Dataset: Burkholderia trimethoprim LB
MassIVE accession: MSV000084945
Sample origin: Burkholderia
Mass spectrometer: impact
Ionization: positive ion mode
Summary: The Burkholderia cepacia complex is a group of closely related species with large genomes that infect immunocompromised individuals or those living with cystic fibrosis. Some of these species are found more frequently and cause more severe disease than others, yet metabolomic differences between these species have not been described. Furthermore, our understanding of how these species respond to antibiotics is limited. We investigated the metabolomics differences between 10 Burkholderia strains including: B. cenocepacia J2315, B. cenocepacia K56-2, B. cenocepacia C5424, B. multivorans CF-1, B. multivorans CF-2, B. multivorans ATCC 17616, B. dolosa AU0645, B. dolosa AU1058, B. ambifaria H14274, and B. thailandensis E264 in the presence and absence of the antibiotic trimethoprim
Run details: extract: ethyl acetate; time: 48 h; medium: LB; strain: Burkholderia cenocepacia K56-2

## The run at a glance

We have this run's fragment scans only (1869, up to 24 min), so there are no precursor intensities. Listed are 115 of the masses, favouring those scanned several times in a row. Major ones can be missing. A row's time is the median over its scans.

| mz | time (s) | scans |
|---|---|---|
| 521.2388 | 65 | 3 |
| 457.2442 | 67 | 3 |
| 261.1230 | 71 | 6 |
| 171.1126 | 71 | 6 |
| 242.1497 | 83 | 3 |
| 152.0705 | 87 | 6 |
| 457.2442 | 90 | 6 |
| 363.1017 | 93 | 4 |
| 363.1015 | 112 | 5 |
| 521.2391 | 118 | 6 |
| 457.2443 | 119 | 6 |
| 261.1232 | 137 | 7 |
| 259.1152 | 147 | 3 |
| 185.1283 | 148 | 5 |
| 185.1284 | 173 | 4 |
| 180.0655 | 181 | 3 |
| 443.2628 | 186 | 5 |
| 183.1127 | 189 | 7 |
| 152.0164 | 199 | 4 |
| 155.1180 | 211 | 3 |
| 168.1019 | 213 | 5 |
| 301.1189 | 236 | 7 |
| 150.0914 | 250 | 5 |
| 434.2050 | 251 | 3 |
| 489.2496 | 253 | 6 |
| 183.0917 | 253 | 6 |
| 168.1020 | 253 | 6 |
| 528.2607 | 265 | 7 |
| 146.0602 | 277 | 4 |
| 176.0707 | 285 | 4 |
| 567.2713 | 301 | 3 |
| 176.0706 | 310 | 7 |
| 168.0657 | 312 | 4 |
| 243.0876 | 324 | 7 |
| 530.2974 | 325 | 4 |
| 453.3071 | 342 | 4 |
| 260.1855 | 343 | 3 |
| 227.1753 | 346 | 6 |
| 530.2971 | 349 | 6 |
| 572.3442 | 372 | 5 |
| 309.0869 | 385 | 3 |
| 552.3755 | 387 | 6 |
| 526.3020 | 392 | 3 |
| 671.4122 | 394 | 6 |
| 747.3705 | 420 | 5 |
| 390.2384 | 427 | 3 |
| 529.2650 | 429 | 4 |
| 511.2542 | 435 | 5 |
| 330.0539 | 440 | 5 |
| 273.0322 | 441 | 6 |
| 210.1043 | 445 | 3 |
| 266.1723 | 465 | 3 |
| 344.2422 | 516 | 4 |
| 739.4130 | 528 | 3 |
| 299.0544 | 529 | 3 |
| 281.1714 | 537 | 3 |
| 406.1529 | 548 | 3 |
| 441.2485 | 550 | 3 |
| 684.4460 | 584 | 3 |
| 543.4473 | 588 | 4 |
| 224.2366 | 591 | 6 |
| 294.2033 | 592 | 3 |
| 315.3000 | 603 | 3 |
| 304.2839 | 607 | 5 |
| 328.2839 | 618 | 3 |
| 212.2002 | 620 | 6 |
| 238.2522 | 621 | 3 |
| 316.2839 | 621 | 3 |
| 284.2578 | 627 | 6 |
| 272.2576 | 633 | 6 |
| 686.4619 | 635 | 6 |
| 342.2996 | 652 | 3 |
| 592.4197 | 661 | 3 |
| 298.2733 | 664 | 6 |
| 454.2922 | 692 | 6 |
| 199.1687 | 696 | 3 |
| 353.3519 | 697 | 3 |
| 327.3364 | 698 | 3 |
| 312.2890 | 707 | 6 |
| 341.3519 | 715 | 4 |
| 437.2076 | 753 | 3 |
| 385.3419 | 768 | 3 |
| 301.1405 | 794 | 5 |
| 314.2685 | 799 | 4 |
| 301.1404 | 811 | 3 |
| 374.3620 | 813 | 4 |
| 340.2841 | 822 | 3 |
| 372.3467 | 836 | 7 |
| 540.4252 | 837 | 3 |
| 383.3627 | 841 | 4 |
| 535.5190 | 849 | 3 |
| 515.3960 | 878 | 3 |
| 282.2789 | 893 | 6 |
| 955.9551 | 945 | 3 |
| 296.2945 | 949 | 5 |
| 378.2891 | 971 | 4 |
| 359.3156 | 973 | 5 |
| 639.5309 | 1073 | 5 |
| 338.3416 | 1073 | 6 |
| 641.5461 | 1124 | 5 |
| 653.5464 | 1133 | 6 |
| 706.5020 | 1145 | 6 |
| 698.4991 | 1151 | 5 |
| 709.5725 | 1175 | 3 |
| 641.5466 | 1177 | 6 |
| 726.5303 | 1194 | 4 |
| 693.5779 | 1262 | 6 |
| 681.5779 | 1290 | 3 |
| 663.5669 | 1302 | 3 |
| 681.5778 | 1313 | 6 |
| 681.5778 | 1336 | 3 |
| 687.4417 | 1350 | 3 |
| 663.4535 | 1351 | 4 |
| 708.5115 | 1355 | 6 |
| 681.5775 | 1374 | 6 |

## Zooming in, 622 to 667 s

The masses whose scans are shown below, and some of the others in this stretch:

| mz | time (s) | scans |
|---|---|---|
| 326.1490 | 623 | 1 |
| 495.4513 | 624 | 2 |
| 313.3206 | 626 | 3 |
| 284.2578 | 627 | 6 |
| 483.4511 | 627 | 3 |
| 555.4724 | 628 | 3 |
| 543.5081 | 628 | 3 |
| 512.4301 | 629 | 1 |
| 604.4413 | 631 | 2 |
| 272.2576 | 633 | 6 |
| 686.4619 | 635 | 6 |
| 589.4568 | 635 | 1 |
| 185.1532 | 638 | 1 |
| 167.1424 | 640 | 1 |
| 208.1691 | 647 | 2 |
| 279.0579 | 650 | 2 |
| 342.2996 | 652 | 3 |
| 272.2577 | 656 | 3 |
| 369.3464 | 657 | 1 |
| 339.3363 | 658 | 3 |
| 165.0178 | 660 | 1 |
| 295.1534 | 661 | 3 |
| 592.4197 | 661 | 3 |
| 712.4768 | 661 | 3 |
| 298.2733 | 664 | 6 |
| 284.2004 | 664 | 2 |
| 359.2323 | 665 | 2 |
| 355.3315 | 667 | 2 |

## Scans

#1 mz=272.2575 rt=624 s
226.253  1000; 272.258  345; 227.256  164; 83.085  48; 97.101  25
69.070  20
Tentatively 2-aminohexadecanoic acid, CCCCCCCCCCCCCCC(N)C(=O)O or a related isomer (C16H33NO2, [M+H]+).
Assigned peaks: 272.258 = C16H34NO2+ precursor; 226.253 = C15H32N+ (loss of CH2O2); 83.085 = C6H11+

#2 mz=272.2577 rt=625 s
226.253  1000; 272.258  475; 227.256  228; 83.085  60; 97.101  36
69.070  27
Tentatively 2-aminohexadecanoic acid, CCCCCCCCCCCCCCC(N)C(=O)O or a related isomer (C16H33NO2, [M+H]+). Class: Carboxylic acids and derivatives.
Assigned peaks: 272.258 = C16H34NO2+ precursor; 226.253 = C15H32N+ (loss of CH2O2); 83.085 = C6H11+

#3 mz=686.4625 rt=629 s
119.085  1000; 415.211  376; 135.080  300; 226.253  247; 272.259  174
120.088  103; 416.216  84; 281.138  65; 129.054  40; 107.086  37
Small ions: 119.085 C9H11+. Tentative formulas, best first: C40H64NO8+ 0.44.

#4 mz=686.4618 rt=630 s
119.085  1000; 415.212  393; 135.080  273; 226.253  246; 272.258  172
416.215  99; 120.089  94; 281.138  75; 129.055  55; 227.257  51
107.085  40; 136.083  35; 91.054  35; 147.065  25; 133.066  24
Small ions: 129.055 C6H9O3+, 119.085 C9H11+.

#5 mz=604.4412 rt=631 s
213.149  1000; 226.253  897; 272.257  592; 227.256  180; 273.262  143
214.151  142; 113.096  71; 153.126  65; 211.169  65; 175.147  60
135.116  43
Tentative formulas, best first: C32H62NO9+ 0.52. Under C32H62NO9+: fragments: 272.257 C16H34NO2+, 226.253 C15H32N+, 213.149 C12H21O3+, 211.169 C13H23O2+, 175.147 C13H19+, 153.126 C10H17O+, 135.116 C10H15+, 113.096 C7H13O+.

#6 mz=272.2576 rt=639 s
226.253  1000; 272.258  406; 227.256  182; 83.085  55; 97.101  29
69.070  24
Tentatively 2-aminohexadecanoic acid, CCCCCCCCCCCCCCC(N)C(=O)O or a related isomer (C16H33NO2, [M+H]+).
Assigned peaks: 272.258 = C16H34NO2+ precursor; 226.253 = C15H32N+ (loss of CH2O2); 83.085 = C6H11+

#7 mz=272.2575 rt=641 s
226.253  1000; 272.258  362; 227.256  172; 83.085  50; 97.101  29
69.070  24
Tentatively 2-aminohexadecanoic acid, CCCCCCCCCCCCCCC(N)C(=O)O or a related isomer (C16H33NO2, [M+H]+).
Assigned peaks: 272.258 = C16H34NO2+ precursor; 226.253 = C15H32N+ (loss of CH2O2); 83.085 = C6H11+

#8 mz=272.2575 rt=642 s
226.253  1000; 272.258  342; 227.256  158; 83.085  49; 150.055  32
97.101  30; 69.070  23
Tentatively 2-aminohexadecanoic acid, CCCCCCCCCCCCCCC(N)C(=O)O or a related isomer (C16H33NO2, [M+H]+). Class: Carboxylic acids and derivatives.
Assigned peaks: 272.258 = C16H34NO2+ precursor; 226.253 = C15H32N+ (loss of CH2O2); 83.085 = C6H11+

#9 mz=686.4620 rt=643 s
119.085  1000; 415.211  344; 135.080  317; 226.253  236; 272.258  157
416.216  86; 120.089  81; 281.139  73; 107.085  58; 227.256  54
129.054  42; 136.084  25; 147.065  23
Small ions: 119.085 C9H11+, 107.085 C8H11+.

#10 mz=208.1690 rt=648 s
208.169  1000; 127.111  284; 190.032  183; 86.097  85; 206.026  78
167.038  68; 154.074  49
Tentative composition C13H22NO+.

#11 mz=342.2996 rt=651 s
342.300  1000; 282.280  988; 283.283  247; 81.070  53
Likely formula C20H39NO3 ([M+H]+, ion C20H40NO3+).
Assigned peaks: 342.300 = C20H40NO3+ precursor; 282.280 = C18H36NO+ (loss of C2H4O2); 81.070 = C6H9+

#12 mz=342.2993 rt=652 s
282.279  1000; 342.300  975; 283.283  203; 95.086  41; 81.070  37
Likely formula C20H39NO3 ([M+H]+, ion C20H40NO3+).
Assigned peaks: 342.300 = C20H40NO3+ precursor; 282.279 = C18H36NO+ (loss of C2H4O2); 95.086 = C7H11+

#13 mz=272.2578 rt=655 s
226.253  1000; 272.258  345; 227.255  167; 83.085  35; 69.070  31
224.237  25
Tentatively 2-aminohexadecanoic acid, CCCCCCCCCCCCCCC(N)C(=O)O or a related isomer (C16H33NO2, [M+H]+).
Assigned peaks: 272.258 = C16H34NO2+ precursor; 226.253 = C15H32N+ (loss of CH2O2)

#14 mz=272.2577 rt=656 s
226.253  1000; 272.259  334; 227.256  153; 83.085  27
Tentatively 2-aminohexadecanoic acid, CCCCCCCCCCCCCCC(N)C(=O)O or a related isomer (C16H33NO2, [M+H]+). Class: Carboxylic acids and derivatives.
Assigned peaks: 272.259 = C16H34NO2+ precursor; 226.253 = C15H32N+ (loss of CH2O2)

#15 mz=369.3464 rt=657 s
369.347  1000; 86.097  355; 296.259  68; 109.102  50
Likely formula C22H44N2O2 ([M+H]+, ion C22H45N2O2+).
Possible structures for C22H44N2O2 [M+H]+ (probability): N-[(2S)-1-amino-4-methyl-1-oxopentan-2-yl]hexadecanamide, CCCCCCCCCCCCCCCC(=O)NC(CC(C)C)C(N)=O: 27%; CCN(CC)CCCNC(=O)CC(CCC(C)C)C1CCOC(C)(C)C1: 13%; CCCCCCCCCCCC(=O)NC(C(=O)NCCCC)C(C)CC: 9%; CCCCCCCCCCCC(=O)NC(CC(C)C)C(=O)NCCCC: 6%; CCCCCCCCCCCCCC(=O)NC(C(=O)NCC)C(C)CC: 6%; other: 39%
Assigned peaks: 369.347 = C22H45N2O2+ precursor; 296.259 = C18H34NO2+ (loss of C4H11N); 109.102 = C8H13+; 86.097 = C5H12N+

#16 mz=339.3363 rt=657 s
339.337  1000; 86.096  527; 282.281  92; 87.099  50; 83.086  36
Tentative composition C21H43N2O+.
Assigned peaks: 339.337 = C21H43N2O+ precursor; 282.281 = C18H36NO+ (loss of C3H7N); 86.096 = C5H12N+; 83.086 = C6H11+

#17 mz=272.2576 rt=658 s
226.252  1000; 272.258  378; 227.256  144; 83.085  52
Tentatively 2-aminohexadecanoic acid, CCCCCCCCCCCCCCC(N)C(=O)O or a related isomer (C16H33NO2, [M+H]+).
Assigned peaks: 272.258 = C16H34NO2+ precursor; 226.252 = C15H32N+ (loss of CH2O2); 83.085 = C6H11+

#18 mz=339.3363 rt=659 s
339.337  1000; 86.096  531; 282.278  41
Tentative composition C21H43N2O+.
Assigned peaks: 339.337 = C21H43N2O+ precursor; 282.278 = C18H36NO+ (loss of C3H7N); 86.096 = C5H12N+

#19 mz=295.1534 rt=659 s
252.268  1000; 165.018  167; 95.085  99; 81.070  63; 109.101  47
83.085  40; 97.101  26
Likely formula C16H22O5 ([M+H]+, ion C16H23O5+). Much of the strong signal is not assigned to this ion.

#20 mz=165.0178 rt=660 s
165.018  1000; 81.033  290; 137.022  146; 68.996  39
Likely formula C8H4O4 ([M+H]+, ion C8H5O4+).
Possible structures for C8H4O4 [M+H]+ (probability): 3-(2-oxofuran-3-ylidene)furan-2-one, O=C1OC=CC1=C1C=COC1=O: 29%; 3,4-dihydroxybicyclo[4.2.0]octa-1,3,5-triene-7,8-dione, O=c1c(=O)c2cc(O)c(O)cc12: 13%; 3,6-dimethylidenecyclohexane-1,2,4,5-tetrone, C=c1c(=O)c(=O)c(=C)c(=O)c1=O: 12%; other: 46%
Assigned peaks: 165.018 = C8H5O4+ precursor; 137.022 = C7H5O3+ (loss of CO); 81.033 = C5H5O+ (loss of C3O3); 68.996 = C3HO2+ (loss of C5H4O2)

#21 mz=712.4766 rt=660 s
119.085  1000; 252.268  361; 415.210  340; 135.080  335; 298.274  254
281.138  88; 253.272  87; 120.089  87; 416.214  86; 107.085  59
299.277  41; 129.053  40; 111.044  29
Small ions: 119.085 C9H11+, 107.085 C8H11+.

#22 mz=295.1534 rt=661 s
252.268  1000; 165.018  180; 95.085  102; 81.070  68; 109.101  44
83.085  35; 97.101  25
Likely formula C16H22O5 ([M+H]+, ion C16H23O5+). Much of the strong signal is not assigned to this ion.

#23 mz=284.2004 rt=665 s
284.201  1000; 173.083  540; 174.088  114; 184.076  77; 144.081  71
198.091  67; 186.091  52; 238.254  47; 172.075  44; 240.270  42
[M+H]+ of C19H25NO; best candidate, uncertain: 3-methyl-2-[(E)-non-2-enyl]-1H-quinolin-4-one, CCCCCCC=CCc1[nH]c2ccccc2c(=O)c1C.
Possible structures for C19H25NO [M+H]+ (probability): 3-methyl-2-[(E)-non-2-enyl]-1H-quinolin-4-one, CCCCCCC=CCc1[nH]c2ccccc2c(=O)c1C: 60%; 2-methyl-3-[(Z)-non-2-enyl]-1H-quinolin-4-one, CCCCCCC=CCc1c(C)[nH]c2ccccc2c1=O: 6%; other: 34%
Assigned peaks: 284.201 = C19H26NO+ precursor; 198.091 = C13H12NO+ (loss of C6H14); 186.091 = C12H12NO+ (loss of C7H14); 184.076 = C12H10NO+; 173.083 = C11H11NO+•; 172.075 = C11H10NO+; 144.081 = C10H10N+

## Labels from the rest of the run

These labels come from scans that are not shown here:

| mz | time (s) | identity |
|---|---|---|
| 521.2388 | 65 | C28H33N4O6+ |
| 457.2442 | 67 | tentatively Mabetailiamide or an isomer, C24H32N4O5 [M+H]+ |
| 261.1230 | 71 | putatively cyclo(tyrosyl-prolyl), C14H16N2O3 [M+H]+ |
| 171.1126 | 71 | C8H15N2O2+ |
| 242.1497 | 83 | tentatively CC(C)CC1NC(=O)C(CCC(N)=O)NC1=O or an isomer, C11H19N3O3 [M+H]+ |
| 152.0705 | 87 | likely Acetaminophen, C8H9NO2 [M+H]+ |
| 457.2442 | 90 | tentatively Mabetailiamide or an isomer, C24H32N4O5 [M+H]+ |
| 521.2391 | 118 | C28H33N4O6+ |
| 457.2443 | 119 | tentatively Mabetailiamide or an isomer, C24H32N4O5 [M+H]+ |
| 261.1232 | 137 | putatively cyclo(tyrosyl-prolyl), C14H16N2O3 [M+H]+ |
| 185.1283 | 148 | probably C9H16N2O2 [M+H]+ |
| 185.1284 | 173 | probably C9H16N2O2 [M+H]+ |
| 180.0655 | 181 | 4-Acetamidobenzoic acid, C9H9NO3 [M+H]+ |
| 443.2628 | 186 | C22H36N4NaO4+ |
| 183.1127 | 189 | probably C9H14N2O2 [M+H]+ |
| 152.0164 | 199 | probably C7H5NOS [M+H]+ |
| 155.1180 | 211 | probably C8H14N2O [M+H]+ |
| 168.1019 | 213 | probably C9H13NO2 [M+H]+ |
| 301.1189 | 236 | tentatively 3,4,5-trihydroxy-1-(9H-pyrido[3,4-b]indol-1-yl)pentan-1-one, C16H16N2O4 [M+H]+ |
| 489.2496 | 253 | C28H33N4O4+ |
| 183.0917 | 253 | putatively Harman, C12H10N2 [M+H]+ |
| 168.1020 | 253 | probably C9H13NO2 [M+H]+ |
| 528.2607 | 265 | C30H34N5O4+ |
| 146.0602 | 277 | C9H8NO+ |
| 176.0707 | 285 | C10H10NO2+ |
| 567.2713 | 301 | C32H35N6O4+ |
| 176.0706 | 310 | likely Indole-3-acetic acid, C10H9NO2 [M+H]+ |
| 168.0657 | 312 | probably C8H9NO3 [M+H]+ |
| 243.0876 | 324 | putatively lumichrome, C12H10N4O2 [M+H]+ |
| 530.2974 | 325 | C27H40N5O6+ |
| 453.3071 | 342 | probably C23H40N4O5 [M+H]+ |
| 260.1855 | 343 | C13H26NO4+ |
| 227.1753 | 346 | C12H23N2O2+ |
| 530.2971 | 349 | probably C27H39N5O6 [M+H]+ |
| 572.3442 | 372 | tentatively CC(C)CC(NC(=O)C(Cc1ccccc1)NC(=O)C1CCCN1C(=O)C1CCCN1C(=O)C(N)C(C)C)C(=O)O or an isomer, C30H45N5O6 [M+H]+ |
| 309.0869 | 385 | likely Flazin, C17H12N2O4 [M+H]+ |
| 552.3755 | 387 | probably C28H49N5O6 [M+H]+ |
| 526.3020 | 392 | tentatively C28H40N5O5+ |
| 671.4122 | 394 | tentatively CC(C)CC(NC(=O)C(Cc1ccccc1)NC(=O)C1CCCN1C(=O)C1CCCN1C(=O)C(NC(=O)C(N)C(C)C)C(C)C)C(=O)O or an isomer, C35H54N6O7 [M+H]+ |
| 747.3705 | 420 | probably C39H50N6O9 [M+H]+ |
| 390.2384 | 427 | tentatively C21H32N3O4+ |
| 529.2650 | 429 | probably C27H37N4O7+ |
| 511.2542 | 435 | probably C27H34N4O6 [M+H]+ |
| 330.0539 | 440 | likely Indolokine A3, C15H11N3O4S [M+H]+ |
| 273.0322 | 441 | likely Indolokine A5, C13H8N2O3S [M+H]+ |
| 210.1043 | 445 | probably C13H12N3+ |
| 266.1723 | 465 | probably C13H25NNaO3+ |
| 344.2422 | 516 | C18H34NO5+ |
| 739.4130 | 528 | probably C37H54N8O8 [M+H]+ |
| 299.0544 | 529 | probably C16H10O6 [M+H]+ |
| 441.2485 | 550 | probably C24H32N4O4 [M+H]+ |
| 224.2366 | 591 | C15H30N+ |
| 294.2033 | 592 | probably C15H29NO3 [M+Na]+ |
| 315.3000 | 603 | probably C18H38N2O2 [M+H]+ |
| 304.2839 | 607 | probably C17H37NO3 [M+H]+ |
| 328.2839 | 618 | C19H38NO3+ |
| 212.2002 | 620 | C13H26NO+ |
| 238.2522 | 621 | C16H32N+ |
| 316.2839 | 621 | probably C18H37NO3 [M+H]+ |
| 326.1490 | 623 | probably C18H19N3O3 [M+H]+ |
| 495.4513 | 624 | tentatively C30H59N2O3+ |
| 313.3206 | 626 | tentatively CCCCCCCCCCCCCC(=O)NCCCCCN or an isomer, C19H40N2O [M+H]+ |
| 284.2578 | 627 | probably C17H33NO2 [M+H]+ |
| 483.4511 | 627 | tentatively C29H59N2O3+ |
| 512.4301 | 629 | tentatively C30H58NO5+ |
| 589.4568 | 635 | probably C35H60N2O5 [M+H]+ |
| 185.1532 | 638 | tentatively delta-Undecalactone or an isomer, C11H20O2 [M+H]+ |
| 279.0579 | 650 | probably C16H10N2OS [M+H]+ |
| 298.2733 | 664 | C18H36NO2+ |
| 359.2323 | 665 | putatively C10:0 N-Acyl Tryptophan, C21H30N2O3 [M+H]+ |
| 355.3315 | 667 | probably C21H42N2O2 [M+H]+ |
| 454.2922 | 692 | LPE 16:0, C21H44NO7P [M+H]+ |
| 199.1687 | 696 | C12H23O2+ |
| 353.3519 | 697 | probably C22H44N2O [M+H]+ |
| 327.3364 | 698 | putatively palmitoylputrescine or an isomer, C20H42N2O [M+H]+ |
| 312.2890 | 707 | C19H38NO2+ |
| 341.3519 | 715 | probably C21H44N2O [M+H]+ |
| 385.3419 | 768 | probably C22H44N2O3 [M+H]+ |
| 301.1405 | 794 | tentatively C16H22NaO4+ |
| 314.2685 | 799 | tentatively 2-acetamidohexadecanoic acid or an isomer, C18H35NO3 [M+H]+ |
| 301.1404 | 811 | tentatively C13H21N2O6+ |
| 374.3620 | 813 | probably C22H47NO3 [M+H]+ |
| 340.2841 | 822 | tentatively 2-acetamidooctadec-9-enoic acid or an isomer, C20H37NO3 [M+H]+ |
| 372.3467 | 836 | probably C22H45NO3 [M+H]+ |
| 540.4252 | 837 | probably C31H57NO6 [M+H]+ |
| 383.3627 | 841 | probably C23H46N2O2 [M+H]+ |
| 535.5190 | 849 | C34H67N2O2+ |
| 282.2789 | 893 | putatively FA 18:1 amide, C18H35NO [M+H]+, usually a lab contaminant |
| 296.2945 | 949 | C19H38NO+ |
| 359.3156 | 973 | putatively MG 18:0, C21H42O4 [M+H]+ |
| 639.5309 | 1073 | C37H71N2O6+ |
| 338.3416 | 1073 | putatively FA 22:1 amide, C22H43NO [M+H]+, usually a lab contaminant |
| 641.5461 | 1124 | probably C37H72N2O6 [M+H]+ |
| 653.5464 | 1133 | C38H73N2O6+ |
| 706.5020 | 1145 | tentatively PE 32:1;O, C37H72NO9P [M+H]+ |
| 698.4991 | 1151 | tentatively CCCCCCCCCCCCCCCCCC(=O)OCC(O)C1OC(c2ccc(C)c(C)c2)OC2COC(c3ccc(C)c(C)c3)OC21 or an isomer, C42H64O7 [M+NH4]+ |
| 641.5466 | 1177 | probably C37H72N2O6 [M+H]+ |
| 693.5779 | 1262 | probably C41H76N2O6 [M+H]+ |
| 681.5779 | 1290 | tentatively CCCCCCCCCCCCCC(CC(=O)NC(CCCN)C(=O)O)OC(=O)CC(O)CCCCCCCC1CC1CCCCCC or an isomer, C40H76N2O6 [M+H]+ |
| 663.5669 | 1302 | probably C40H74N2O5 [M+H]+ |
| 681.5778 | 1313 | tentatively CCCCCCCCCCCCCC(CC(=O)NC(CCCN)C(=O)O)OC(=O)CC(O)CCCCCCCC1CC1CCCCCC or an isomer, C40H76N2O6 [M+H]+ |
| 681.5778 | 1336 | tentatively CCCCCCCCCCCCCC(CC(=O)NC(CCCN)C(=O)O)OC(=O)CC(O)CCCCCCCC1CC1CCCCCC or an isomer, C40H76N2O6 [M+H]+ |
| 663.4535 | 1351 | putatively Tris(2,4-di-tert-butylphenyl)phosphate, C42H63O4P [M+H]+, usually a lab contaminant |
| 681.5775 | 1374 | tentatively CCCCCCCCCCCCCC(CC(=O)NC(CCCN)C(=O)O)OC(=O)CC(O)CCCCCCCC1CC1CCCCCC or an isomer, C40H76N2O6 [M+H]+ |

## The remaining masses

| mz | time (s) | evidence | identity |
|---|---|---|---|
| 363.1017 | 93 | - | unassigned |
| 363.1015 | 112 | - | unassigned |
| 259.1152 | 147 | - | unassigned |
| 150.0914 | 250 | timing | probably [M+H-H2O]+ of the molecule that gives 168.1020 (C9H13NO2) |
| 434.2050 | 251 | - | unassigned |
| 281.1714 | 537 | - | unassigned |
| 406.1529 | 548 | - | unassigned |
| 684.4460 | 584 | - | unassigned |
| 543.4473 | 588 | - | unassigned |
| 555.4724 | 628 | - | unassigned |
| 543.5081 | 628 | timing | probably [2M+H]+ of the molecule that gives 272.2576 (tentatively 2-aminohexadecanoic acid or an isomer) |
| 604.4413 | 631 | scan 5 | unassigned |
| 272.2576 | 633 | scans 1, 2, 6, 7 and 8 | tentatively 2-aminohexadecanoic acid or an isomer, C16H33NO2 [M+H]+ |
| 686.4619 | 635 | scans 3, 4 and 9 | unassigned |
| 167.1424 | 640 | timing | probably [M+H-H2O]+ of the molecule that gives 185.1532 (tentatively delta-Undecalactone or an isomer) |
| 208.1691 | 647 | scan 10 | tentatively C13H22NO+ |
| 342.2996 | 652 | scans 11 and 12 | probably C20H39NO3 [M+H]+ |
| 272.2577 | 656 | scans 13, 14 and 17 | tentatively 2-aminohexadecanoic acid or an isomer, C16H33NO2 [M+H]+ |
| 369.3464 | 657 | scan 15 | probably C22H44N2O2 [M+H]+ |
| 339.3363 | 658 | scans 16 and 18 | tentatively C21H43N2O+ |
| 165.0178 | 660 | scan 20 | probably C8H4O4 [M+H]+ |
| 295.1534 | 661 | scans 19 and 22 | probably C16H22O5 [M+H]+ (the spectrum may be mixed) |
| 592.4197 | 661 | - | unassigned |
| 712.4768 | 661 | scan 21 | unassigned |
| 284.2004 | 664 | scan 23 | tentatively 3-methyl-2-[(E)-non-2-enyl]-1H-quinolin-4-one, C19H25NO [M+H]+ |
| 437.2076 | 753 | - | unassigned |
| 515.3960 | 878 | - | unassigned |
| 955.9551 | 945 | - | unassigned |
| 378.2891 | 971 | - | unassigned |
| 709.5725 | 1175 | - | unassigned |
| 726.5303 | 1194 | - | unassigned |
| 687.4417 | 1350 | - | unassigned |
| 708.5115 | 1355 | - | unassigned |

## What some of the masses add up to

- At 253 s, 2 masses probably come from one molecule, C9H13NO2: 168.1020 [M+H]+ and 150.0914 [M+H-H2O]+.
- At 633 s, 2 masses probably come from one molecule, tentatively 2-aminohexadecanoic acid or an isomer (C16H33NO2): 272.2576 [M+H]+ and 543.5081 [2M+H]+.
- At 638 s, 2 masses probably come from one molecule, tentatively delta-Undecalactone or an isomer (C11H20O2): 185.1532 [M+H]+ and 167.1424 [M+H-H2O]+.